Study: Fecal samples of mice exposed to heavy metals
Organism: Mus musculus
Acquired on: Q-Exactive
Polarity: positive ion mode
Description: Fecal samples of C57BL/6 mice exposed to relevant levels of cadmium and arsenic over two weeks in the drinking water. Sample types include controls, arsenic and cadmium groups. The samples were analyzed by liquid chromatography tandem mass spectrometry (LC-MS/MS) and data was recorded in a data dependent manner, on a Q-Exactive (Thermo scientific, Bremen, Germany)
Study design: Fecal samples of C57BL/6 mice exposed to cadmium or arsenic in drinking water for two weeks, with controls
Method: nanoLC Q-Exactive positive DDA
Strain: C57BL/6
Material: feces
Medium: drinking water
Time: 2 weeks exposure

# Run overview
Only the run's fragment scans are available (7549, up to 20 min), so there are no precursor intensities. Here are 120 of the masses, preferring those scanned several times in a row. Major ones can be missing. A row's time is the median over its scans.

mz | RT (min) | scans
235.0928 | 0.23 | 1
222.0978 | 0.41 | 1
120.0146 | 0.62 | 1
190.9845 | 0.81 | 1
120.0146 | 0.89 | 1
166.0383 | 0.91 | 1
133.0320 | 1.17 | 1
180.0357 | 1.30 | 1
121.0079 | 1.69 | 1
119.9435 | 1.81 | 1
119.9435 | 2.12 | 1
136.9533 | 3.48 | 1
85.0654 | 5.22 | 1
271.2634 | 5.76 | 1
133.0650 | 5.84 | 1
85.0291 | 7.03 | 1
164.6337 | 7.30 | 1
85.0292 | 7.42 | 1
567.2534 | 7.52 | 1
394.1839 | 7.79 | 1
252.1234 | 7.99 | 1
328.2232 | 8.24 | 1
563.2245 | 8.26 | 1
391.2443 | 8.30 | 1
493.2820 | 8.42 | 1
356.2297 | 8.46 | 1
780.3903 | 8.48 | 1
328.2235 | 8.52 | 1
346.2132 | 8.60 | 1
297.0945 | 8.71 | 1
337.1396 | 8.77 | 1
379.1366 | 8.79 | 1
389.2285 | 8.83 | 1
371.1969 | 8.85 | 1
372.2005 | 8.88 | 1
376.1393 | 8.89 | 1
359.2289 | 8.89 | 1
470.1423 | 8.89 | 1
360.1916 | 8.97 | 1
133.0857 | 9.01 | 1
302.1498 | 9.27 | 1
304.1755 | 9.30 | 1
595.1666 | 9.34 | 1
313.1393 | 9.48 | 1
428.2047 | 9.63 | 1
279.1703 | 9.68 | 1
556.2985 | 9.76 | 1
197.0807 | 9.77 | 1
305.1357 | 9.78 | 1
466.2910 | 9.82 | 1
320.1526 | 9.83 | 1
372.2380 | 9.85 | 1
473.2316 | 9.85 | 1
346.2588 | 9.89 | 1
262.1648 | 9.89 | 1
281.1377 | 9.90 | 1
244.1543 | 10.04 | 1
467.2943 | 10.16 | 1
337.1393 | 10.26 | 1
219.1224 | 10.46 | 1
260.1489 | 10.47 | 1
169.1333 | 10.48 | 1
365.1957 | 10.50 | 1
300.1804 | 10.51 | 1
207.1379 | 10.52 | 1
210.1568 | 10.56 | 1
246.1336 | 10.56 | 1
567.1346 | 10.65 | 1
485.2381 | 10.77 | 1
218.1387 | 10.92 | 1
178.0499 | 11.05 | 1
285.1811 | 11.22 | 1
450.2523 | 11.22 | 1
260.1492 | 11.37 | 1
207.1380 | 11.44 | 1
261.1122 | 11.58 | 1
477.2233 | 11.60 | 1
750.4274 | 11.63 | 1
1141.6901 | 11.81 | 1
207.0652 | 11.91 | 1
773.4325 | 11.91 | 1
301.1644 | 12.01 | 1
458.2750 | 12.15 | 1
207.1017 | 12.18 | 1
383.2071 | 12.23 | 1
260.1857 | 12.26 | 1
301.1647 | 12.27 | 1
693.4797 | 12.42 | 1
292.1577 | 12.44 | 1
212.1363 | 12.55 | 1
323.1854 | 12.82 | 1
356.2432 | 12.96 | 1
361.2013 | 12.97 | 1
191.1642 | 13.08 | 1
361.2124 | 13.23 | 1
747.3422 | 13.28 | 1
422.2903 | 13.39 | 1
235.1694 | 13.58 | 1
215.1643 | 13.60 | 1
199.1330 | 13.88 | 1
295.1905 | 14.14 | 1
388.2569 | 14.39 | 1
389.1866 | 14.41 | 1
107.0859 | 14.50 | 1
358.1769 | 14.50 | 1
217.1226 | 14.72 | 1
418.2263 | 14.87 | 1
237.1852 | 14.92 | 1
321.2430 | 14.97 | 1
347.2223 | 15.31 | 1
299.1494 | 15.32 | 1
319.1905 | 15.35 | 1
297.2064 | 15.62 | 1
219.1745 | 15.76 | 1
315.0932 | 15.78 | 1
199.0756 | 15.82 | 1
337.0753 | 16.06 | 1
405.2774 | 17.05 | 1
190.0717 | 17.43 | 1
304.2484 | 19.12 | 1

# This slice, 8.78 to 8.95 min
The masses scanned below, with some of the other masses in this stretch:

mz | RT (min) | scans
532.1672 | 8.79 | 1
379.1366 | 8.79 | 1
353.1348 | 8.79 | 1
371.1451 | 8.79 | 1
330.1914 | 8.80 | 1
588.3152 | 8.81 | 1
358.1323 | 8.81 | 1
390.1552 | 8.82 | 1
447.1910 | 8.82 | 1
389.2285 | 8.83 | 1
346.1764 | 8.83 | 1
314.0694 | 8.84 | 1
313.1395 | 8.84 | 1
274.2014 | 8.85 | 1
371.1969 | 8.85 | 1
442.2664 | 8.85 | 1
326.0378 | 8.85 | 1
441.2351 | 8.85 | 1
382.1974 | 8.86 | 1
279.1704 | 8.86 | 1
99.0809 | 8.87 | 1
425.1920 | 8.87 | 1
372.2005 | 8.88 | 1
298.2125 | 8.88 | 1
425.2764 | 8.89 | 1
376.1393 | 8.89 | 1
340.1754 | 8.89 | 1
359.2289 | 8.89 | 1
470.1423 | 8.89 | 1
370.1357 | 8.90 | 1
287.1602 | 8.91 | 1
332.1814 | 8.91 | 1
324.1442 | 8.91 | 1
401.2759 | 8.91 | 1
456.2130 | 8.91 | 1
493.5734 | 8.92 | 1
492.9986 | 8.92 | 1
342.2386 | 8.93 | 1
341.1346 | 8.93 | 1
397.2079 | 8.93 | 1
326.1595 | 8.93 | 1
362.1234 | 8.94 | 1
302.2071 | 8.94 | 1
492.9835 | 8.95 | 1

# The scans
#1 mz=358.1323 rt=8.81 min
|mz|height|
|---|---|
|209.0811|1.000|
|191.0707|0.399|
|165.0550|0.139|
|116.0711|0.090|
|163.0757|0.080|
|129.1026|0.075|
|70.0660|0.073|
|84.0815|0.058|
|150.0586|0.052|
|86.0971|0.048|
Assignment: Tentative composition C16H24NO6S+. (p = 0.78).
Peaks: 70.0660: C4H8N+ | 84.0815: C5H10N+ | 86.0971: C5H12N+ | 116.0711: C5H10NO2+ | 150.0586: C5H12NO2S+ | 163.0757: C10H11O2+ | 165.0550: C9H9O3+ | 191.0707: C11H11O3+ | 209.0811: C11H13O4+

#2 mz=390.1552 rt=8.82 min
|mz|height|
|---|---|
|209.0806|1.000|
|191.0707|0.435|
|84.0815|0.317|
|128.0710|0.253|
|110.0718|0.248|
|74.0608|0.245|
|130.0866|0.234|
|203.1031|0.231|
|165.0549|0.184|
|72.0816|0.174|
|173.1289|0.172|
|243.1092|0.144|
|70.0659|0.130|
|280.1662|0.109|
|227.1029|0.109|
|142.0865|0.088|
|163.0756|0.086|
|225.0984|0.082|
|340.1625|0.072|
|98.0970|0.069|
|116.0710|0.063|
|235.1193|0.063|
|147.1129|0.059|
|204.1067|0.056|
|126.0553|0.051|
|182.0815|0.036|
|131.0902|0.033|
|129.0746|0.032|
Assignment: Likely formula C20H23NO7 ([M+H]+, ion C20H24NO7+).

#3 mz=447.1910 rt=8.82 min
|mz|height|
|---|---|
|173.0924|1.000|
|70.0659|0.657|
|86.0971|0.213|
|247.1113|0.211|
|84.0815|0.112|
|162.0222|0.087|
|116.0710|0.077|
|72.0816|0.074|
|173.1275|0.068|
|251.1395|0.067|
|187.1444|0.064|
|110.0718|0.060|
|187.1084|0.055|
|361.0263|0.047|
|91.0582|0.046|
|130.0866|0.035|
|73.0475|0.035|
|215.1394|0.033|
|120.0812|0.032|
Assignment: Tentative composition C18H31N4O7S+. (p = 0.51).
Peaks: 70.0659: C4H8N+ | 72.0816: C4H10N+ | 84.0815: C5H10N+ | 86.0971: C5H12N+ | 91.0582: C4H11S+ | 110.0718: C5H8N3+ | 116.0710: C5H10NO2+ | 162.0222: C5H8NO3S+ | 173.0924: C7H13N2O3+ | 187.1084: C8H15N2O3+ | 187.1444: C9H19N2O2+ | 247.1113: C10H19N2O3S+ | 251.1395: C13H19N2O3+

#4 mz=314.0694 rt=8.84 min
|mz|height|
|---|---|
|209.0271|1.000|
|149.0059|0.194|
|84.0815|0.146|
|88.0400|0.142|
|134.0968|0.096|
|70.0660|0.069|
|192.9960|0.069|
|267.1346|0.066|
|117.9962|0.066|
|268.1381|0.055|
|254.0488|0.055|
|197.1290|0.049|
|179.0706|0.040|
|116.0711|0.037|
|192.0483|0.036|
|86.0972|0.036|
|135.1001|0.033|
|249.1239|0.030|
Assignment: Likely formula C13H15NO6S ([M+H]+, ion C13H16NO6S+). (p = 0.81).
Peaks: 70.0660: C4H8N+ | 84.0815: C5H10N+ | 88.0400: C3H6NO2+ | 117.9962: C3H4NO2S+ | 134.0968: C9H12N+ | 149.0059: C8H5OS+ | 179.0706: C10H11O3+ | 192.9960: C9H5O3S+ | 209.0271: C10H9O3S+ | 254.0488: C11H12NO4S+ (loss of C2H4O2)

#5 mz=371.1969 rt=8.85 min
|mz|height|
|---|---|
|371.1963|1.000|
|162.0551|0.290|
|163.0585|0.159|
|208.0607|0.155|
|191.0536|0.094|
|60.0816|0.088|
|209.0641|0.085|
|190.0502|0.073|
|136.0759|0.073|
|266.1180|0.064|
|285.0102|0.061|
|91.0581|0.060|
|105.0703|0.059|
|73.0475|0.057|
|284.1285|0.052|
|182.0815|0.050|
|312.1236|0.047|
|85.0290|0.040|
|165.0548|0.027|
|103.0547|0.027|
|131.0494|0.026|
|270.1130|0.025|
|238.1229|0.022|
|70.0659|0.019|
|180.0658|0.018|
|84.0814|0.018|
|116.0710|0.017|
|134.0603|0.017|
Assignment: Likely formula C21H27N2O4 ([M]+, ion C21H27N2O4+). (p = 0.81).
Peaks: 60.0816: C3H10N+ | 70.0659: C4H8N+ | 84.0814: C5H10N+ | 85.0290: C4H5O2+ | 103.0547: C8H7+ | 105.0703: C8H9+ | 116.0710: C5H10NO2+ | 131.0494: C9H7O+ | 134.0603: C8H8NO+ | 136.0759: C8H10NO+ | 162.0551: C9H8NO2+ | 165.0548: C9H9O3+ | 180.0658: C9H10NO3+ | 182.0815: C9H12NO3+ | 190.0502: C10H8NO3+ | 208.0607: C10H10NO4+ | 238.1229: C16H16NO+ | 266.1180: C17H16NO2+ | 270.1130: C16H16NO3+ | 284.1285: C17H18NO3+ (loss of C4H9NO) | 312.1236: C18H18NO4+ (loss of C3H9N) | 371.1963: C21H27N2O4+ precursor
Ranked candidates for C21H27N2O4 [M]+: C[N+](C)(C)C(Cc1ccccc1)C(=O)NC(Cc1ccc(O)cc1)C(=O)O (in silico): 0.21 | other: 0.79

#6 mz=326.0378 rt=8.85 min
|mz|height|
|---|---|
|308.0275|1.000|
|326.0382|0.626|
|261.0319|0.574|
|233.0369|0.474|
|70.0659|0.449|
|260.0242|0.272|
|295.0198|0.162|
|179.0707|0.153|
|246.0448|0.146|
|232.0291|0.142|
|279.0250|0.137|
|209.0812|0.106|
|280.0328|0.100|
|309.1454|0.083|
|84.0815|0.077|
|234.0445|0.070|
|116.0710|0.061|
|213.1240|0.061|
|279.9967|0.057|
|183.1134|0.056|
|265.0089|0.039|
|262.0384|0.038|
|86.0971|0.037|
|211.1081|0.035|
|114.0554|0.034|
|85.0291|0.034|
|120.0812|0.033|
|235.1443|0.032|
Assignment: Likely Urothion, CSc1c(C(O)CO)sc2nc3nc(N)[nH]c(=O)c3nc12 (C11H11N5O3S2, [M+H]+). (p = 0.76).
Peaks: 70.0659: C4H8N+ | 209.0812: C9H11N3O3+• | 232.0291: C9H6N5OS+ (loss of C2H6O2S) | 233.0369: C9H7N5OS+• | 234.0445: C9H8N5OS+ (loss of C2H4O2S) | 246.0448: C10H8N5OS+ (loss of CH4O2S) | 260.0242: C10H6N5O2S+ | 261.0319: C10H7N5O2S+• | 279.0250: C10H9N5OS2+• | 279.9967: C9H6N5O2S2+ (loss of C2H6O) | 280.0328: C10H10N5OS2+ (loss of CH2O2) | 295.0198: C10H9N5O2S2+• | 308.0275: C11H10N5O2S2+ (loss of H2O) | 326.0382: C11H12N5O3S2+ precursor
Ranked candidates for C11H11N5O3S2 [M+H]+: Urothion, CSc1c(C(O)CO)sc2nc3nc(N)[nH]c(=O)c3nc12: 0.76 | other: 0.24

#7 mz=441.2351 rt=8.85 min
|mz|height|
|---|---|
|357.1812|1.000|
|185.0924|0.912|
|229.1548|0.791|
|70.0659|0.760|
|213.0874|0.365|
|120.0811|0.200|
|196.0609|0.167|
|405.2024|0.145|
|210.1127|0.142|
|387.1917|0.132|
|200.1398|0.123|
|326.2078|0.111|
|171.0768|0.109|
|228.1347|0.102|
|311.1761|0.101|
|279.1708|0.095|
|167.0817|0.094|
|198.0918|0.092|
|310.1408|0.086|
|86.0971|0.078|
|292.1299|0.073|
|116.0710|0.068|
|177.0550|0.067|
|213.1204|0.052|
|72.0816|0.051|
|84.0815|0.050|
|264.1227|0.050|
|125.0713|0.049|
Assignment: Likely formula C20H32N4O7 ([M+H]+, ion C20H33N4O7+). (p = 0.98).
Peaks: 70.0659: C4H8N+ | 72.0816: C4H10N+ | 84.0815: C5H10N+ | 86.0971: C5H12N+ | 116.0710: C5H10NO2+ | 120.0811: C8H10N+ | 125.0713: C6H9N2O+ | 167.0817: C8H11N2O2+ | 171.0768: C7H11N2O3+ | 177.0550: C10H9O3+ | 185.0924: C8H13N2O3+ | 196.0609: C9H10NO4+ | 198.0918: C13H12NO+ | 200.1398: C9H18N3O2+ | 210.1127: C11H16NO3+ | 213.0874: C9H13N2O4+ | 213.1204: C5H17N4O5+ | 228.1347: C10H18N3O3+ | 229.1548: C11H21N2O3+ | 279.1708: C15H23N2O3+ | 292.1299: C14H18N3O4+ | 310.1408: C14H20N3O5+ | 311.1761: C19H23N2O2+ | 326.2078: C16H28N3O4+

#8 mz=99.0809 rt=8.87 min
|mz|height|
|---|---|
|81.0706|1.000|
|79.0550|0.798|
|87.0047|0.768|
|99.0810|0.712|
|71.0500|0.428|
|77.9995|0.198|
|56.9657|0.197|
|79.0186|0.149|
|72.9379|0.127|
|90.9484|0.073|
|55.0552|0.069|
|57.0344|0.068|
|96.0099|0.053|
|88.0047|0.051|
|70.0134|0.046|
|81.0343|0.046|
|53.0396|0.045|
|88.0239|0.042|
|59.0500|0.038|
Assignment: Ion formula C6H11O+; adduct and structure open.

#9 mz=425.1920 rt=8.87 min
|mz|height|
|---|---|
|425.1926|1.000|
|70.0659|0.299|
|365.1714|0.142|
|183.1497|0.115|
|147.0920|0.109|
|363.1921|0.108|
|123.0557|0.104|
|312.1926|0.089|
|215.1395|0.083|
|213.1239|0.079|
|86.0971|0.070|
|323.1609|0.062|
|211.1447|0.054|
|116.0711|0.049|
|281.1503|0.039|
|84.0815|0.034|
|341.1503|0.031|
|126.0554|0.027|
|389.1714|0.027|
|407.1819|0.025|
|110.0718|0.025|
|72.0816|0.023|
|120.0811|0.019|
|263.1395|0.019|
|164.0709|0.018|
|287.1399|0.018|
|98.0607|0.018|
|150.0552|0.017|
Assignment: Tentative composition C20H29N2O8+. A better scan would help confirm this. (p = 0.68).
Peaks: 70.0659: C4H8N+ | 72.0816: C4H10N+ | 84.0815: C5H10N+ | 86.0971: C5H12N+ | 98.0607: C5H8NO+ | 116.0711: C5H10NO2+ | 120.0811: C8H10N+ | 123.0557: C6H7N2O+ | 126.0554: C6H8NO2+ | 147.0920: C9H11N2+ | 150.0552: C8H8NO2+ | 164.0709: C9H10NO2+ | 183.1497: C10H19N2O+ | 211.1447: C11H19N2O2+ | 213.1239: C10H17N2O3+ | 215.1395: C10H19N2O3+ | 263.1395: C14H19N2O3+ | 281.1503: C14H21N2O4+ | 287.1399: C16H19N2O3+ | 323.1609: C16H23N2O5+ | 341.1503: C19H21N2O4+ | 363.1921: C19H27N2O5+ (loss of CH2O3) | 365.1714: C18H25N2O6+ (loss of C2H4O2) | 389.1714: C20H25N2O6+ (loss of 2 H2O) | 407.1819: C20H27N2O7+ (loss of H2O) | 425.1926: C20H29N2O8+ precursor
Ranked candidates for C20H28N2O8 [M+H]+: O=C(CNC(Cc1ccccc1)C(=O)N1CCCC1C(=O)O)C(O)C(O)C(O)CO (in silico): 0.07 | O=C(O)C1CCCN1C(=O)C(Cc1ccccc1)NCC1(O)OC(CO)C(O)C1O (in silico): 0.03 | other: 0.90

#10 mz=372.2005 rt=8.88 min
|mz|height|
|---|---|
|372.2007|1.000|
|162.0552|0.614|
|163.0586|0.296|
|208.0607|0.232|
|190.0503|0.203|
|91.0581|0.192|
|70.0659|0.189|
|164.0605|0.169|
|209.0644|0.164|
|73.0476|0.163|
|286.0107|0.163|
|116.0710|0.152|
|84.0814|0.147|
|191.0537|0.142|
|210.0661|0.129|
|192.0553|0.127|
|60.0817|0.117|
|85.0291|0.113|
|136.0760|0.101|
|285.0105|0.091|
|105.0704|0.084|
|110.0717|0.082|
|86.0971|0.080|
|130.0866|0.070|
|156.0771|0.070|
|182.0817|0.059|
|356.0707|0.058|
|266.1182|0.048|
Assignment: Likely formula C21H27N2O4 ([M]+, ion C21H27N2O4+). What was isolated is the M+1 isotope of that ion. (p = 0.73)

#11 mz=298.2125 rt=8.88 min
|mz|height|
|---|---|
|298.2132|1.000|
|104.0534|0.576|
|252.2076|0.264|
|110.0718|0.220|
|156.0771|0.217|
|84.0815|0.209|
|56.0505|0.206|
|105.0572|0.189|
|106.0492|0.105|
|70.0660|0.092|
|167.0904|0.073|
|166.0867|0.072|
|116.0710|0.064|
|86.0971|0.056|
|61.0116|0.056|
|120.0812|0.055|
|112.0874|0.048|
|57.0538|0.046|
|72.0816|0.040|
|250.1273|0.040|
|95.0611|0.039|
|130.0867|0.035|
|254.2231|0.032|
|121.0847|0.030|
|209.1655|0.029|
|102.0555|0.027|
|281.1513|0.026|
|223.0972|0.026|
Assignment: Ion formula C15H28N3O3+; adduct and structure open. (p = 0.95). Class: Carboxylic acids and derivatives.
Peaks: 56.0505: C3H6N+ | 70.0660: C4H8N+ | 72.0816: C4H10N+ | 84.0815: C5H10N+ | 86.0971: C5H12N+ | 95.0611: C5H7N2+ | 102.0555: C4H8NO2+ | 110.0718: C5H8N3+ | 112.0874: C5H10N3+ | 116.0710: C5H10NO2+ | 120.0812: C8H10N+ | 130.0867: C6H12NO2+ | 156.0771: C6H10N3O2+ | 166.0867: C9H12NO2+ | 209.1655: C12H21N2O+ (loss of C3H7NO2) | 252.2076: C14H26N3O+ (loss of CH2O2) | 254.2231: C14H28N3O+ (loss of CO2) | 298.2132: C15H28N3O3+ precursor

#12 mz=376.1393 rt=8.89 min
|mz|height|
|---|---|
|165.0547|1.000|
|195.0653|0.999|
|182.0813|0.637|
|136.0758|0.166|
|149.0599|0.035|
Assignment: Ion formula C19H22NO7+; adduct and structure open. (p = 0.96).
Peaks: 136.0758: C8H10NO+ | 165.0547: C9H9O3+ | 182.0813: C9H12NO3+ | 195.0653: C10H11O4+

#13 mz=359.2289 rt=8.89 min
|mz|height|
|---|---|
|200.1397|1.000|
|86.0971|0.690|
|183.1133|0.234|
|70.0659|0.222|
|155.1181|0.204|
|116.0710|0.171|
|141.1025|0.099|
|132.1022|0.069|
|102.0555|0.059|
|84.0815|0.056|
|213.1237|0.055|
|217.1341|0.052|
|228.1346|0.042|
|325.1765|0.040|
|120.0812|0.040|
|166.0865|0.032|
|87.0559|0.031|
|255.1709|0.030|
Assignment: [M+H]+ of C16H30N4O5; a weak lead is Asn-Leu-Ile, CCC(C)C(NC(=O)C(CC(C)C)NC(=O)C(N)CC(N)=O)C(=O)O or something close to it. (p = 0.52).
Peaks: 70.0659: C4H8N+ | 84.0815: C5H10N+ | 86.0971: C5H12N+ | 102.0555: C4H8NO2+ | 116.0710: C5H10NO2+ | 132.1022: C6H14NO2+ | 141.1025: C7H13N2O+ | 155.1181: C8H15N2O+ | 183.1133: C9H15N2O2+ | 200.1397: C9H18N3O2+ | 213.1237: C10H17N2O3+ | 217.1341: C13H17N2O+ | 228.1346: C10H18N3O3+

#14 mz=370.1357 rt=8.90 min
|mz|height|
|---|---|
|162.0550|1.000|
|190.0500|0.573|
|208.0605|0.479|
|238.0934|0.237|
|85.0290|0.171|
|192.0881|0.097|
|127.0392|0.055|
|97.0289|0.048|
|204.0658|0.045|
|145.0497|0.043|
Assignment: Neutral losses: C5H8O4 to 238.0934. Fragments with one fitting formula: 85.0290 C4H5O2+.

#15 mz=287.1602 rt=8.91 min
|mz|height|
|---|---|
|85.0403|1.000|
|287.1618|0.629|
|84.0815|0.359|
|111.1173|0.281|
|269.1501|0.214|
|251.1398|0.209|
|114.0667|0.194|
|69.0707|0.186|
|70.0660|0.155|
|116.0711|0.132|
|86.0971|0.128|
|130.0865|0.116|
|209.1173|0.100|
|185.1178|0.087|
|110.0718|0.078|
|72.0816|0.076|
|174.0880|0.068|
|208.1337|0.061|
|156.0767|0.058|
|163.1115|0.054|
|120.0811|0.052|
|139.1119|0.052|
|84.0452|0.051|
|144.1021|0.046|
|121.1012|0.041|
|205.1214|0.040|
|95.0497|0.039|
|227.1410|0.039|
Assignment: Tentative composition C13H23N2O5+. A better scan would help confirm this. (p = 0.71).
Peaks: 69.0707: C5H9+ | 70.0660: C4H8N+ | 72.0816: C4H10N+ | 84.0452: C4H6NO+ | 84.0815: C5H10N+ | 85.0403: C3H5N2O+ | 86.0971: C5H12N+ | 111.1173: C8H15+ | 116.0711: C5H10NO2+ | 120.0811: C8H10N+ | 121.1012: C9H13+ | 130.0865: C6H12NO2+ | 139.1119: C9H15O+ | 144.1021: C7H14NO2+ | 163.1115: C11H15O+ | 185.1178: C10H17O3+ | 208.1337: C12H18NO2+ (loss of CH5NO3) | 209.1173: C12H17O3+ (loss of CH6N2O2) | 251.1398: C13H19N2O3+ (loss of 2 H2O) | 269.1501: C13H21N2O4+ (loss of H2O) | 287.1618: C13H23N2O5+ precursor

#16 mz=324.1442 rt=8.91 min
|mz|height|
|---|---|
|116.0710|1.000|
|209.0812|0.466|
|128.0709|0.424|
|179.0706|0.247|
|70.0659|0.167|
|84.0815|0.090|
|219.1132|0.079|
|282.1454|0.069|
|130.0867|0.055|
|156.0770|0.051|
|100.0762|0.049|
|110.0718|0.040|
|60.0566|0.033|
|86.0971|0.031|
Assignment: Likely formula C16H21NO6 ([M+H]+, ion C16H22NO6+). (p = 0.79). Class: Carboxylic acids and derivatives.
Peaks: 70.0659: C4H8N+ | 84.0815: C5H10N+ | 100.0762: C5H10NO+ | 116.0710: C5H10NO2+ | 128.0709: C6H10NO2+ | 130.0867: C6H12NO2+ | 179.0706: C10H11O3+ | 209.0812: C11H13O4+

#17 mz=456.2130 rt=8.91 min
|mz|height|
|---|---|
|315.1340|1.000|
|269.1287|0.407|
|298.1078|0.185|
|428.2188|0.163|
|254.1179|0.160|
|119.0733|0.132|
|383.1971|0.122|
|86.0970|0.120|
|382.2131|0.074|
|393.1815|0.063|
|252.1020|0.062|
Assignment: [M+H]+ of C24H29N3O6; a weak lead is Renieramide, CC(C)CC1NC(=O)C(N)Cc2ccc(O)c(c2)Oc2ccc(cc2)CC(C(=O)O)NC1=O or something close to it. (p = 0.51).
Peaks: 86.0970: C5H12N+ | 119.0733: C8H9N+• | 252.1020: C16H14NO2+ | 254.1179: C16H16NO2+ | 269.1287: C16H17N2O2+ | 298.1078: C17H16NO4+ | 315.1340: C17H19N2O4+ | 382.2131: C22H28N3O3+ (loss of C2H2O3) | 383.1971: C22H27N2O4+ (loss of C2H3NO2) | 393.1815: C23H25N2O4+ (loss of CH5NO2) | 428.2188: C23H30N3O5+ (loss of CO)
Ranked candidates for C24H29N3O6 [M+H]+: Renieramide, CC(C)CC1NC(=O)C(N)Cc2ccc(O)c(c2)Oc2ccc(cc2)CC(C(=O)O)NC1=O: 0.33 | CCC(C)C1NC(=O)C(N)Cc2ccc(O)c(c2)Oc2ccc(cc2)CC(C(=O)O)NC1=O (in silico): 0.07 | other: 0.60

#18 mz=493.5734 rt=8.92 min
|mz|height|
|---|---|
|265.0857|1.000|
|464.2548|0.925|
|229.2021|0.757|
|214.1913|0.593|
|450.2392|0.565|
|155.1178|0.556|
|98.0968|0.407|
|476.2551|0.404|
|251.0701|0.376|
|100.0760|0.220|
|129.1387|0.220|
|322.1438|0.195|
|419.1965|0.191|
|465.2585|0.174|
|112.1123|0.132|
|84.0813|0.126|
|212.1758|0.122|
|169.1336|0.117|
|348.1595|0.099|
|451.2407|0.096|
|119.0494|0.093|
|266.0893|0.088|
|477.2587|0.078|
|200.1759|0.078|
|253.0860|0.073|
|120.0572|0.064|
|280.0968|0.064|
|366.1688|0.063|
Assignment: Fragments with one fitting formula: 129.1387 C7H17N2+, 112.1123 C7H14N+, 100.0760 C5H10NO+, 98.0968 C6H12N+, 84.0813 C5H10N+.

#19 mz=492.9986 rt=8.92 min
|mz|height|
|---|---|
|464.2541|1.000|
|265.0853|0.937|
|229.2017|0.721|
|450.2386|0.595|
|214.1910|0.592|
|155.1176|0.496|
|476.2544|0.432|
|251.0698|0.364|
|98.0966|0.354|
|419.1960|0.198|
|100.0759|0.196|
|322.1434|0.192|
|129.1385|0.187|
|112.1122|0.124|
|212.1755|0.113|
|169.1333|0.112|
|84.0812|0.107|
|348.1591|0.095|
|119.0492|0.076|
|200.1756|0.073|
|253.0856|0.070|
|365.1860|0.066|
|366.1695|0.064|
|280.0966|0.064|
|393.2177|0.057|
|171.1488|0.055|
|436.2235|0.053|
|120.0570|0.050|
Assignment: Fragments with one fitting formula: 129.1385 C7H17N2+, 112.1122 C7H14N+, 98.0966 C6H12N+, 84.0812 C5H10N+.

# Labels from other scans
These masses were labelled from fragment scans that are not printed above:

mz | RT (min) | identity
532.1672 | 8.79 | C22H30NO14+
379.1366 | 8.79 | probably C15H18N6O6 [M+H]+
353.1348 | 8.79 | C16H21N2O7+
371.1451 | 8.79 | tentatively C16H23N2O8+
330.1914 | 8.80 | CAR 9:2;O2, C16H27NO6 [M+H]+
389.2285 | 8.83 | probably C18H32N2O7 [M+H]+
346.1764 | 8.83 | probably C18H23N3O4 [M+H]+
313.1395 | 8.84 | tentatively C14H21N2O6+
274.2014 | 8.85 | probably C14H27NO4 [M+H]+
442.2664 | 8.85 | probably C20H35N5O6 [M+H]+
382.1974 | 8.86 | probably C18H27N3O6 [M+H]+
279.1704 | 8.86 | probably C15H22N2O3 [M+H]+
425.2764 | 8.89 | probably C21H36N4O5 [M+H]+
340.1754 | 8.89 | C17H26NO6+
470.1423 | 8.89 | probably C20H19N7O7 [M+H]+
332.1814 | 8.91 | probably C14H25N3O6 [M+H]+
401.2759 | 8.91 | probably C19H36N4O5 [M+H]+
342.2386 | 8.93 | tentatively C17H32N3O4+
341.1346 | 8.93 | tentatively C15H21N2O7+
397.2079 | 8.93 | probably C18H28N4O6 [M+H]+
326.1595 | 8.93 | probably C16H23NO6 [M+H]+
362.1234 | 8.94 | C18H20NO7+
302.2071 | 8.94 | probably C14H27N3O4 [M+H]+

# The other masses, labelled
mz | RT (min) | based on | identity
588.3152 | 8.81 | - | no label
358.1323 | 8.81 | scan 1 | tentatively C16H24NO6S+
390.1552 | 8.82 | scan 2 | probably C20H23NO7 [M+H]+
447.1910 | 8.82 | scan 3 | tentatively C18H31N4O7S+
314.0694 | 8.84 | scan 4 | probably C13H15NO6S [M+H]+
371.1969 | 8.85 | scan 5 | probably C21H27N2O4 [M]+
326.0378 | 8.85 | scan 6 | likely Urothion, C11H11N5O3S2 [M+H]+
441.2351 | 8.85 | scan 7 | probably C20H32N4O7 [M+H]+
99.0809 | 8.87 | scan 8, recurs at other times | probably C6H11O+ (perhaps background, or a peak's tail)
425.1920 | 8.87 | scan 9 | tentatively C20H29N2O8+
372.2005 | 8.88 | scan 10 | perhaps an isotope peak of C21H27N2O4+
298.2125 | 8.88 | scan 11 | C15H28N3O3+
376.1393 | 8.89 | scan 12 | C19H22NO7+
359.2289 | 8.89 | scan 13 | tentatively Asn-Leu-Ile or an isomer, C16H30N4O5 [M+H]+
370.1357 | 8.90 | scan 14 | no label
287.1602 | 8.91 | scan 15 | tentatively C13H23N2O5+
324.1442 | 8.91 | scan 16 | probably C16H21NO6 [M+H]+
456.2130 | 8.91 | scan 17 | tentatively Renieramide or an isomer, C24H29N3O6 [M+H]+
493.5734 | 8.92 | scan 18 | no label
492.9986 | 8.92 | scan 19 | no label
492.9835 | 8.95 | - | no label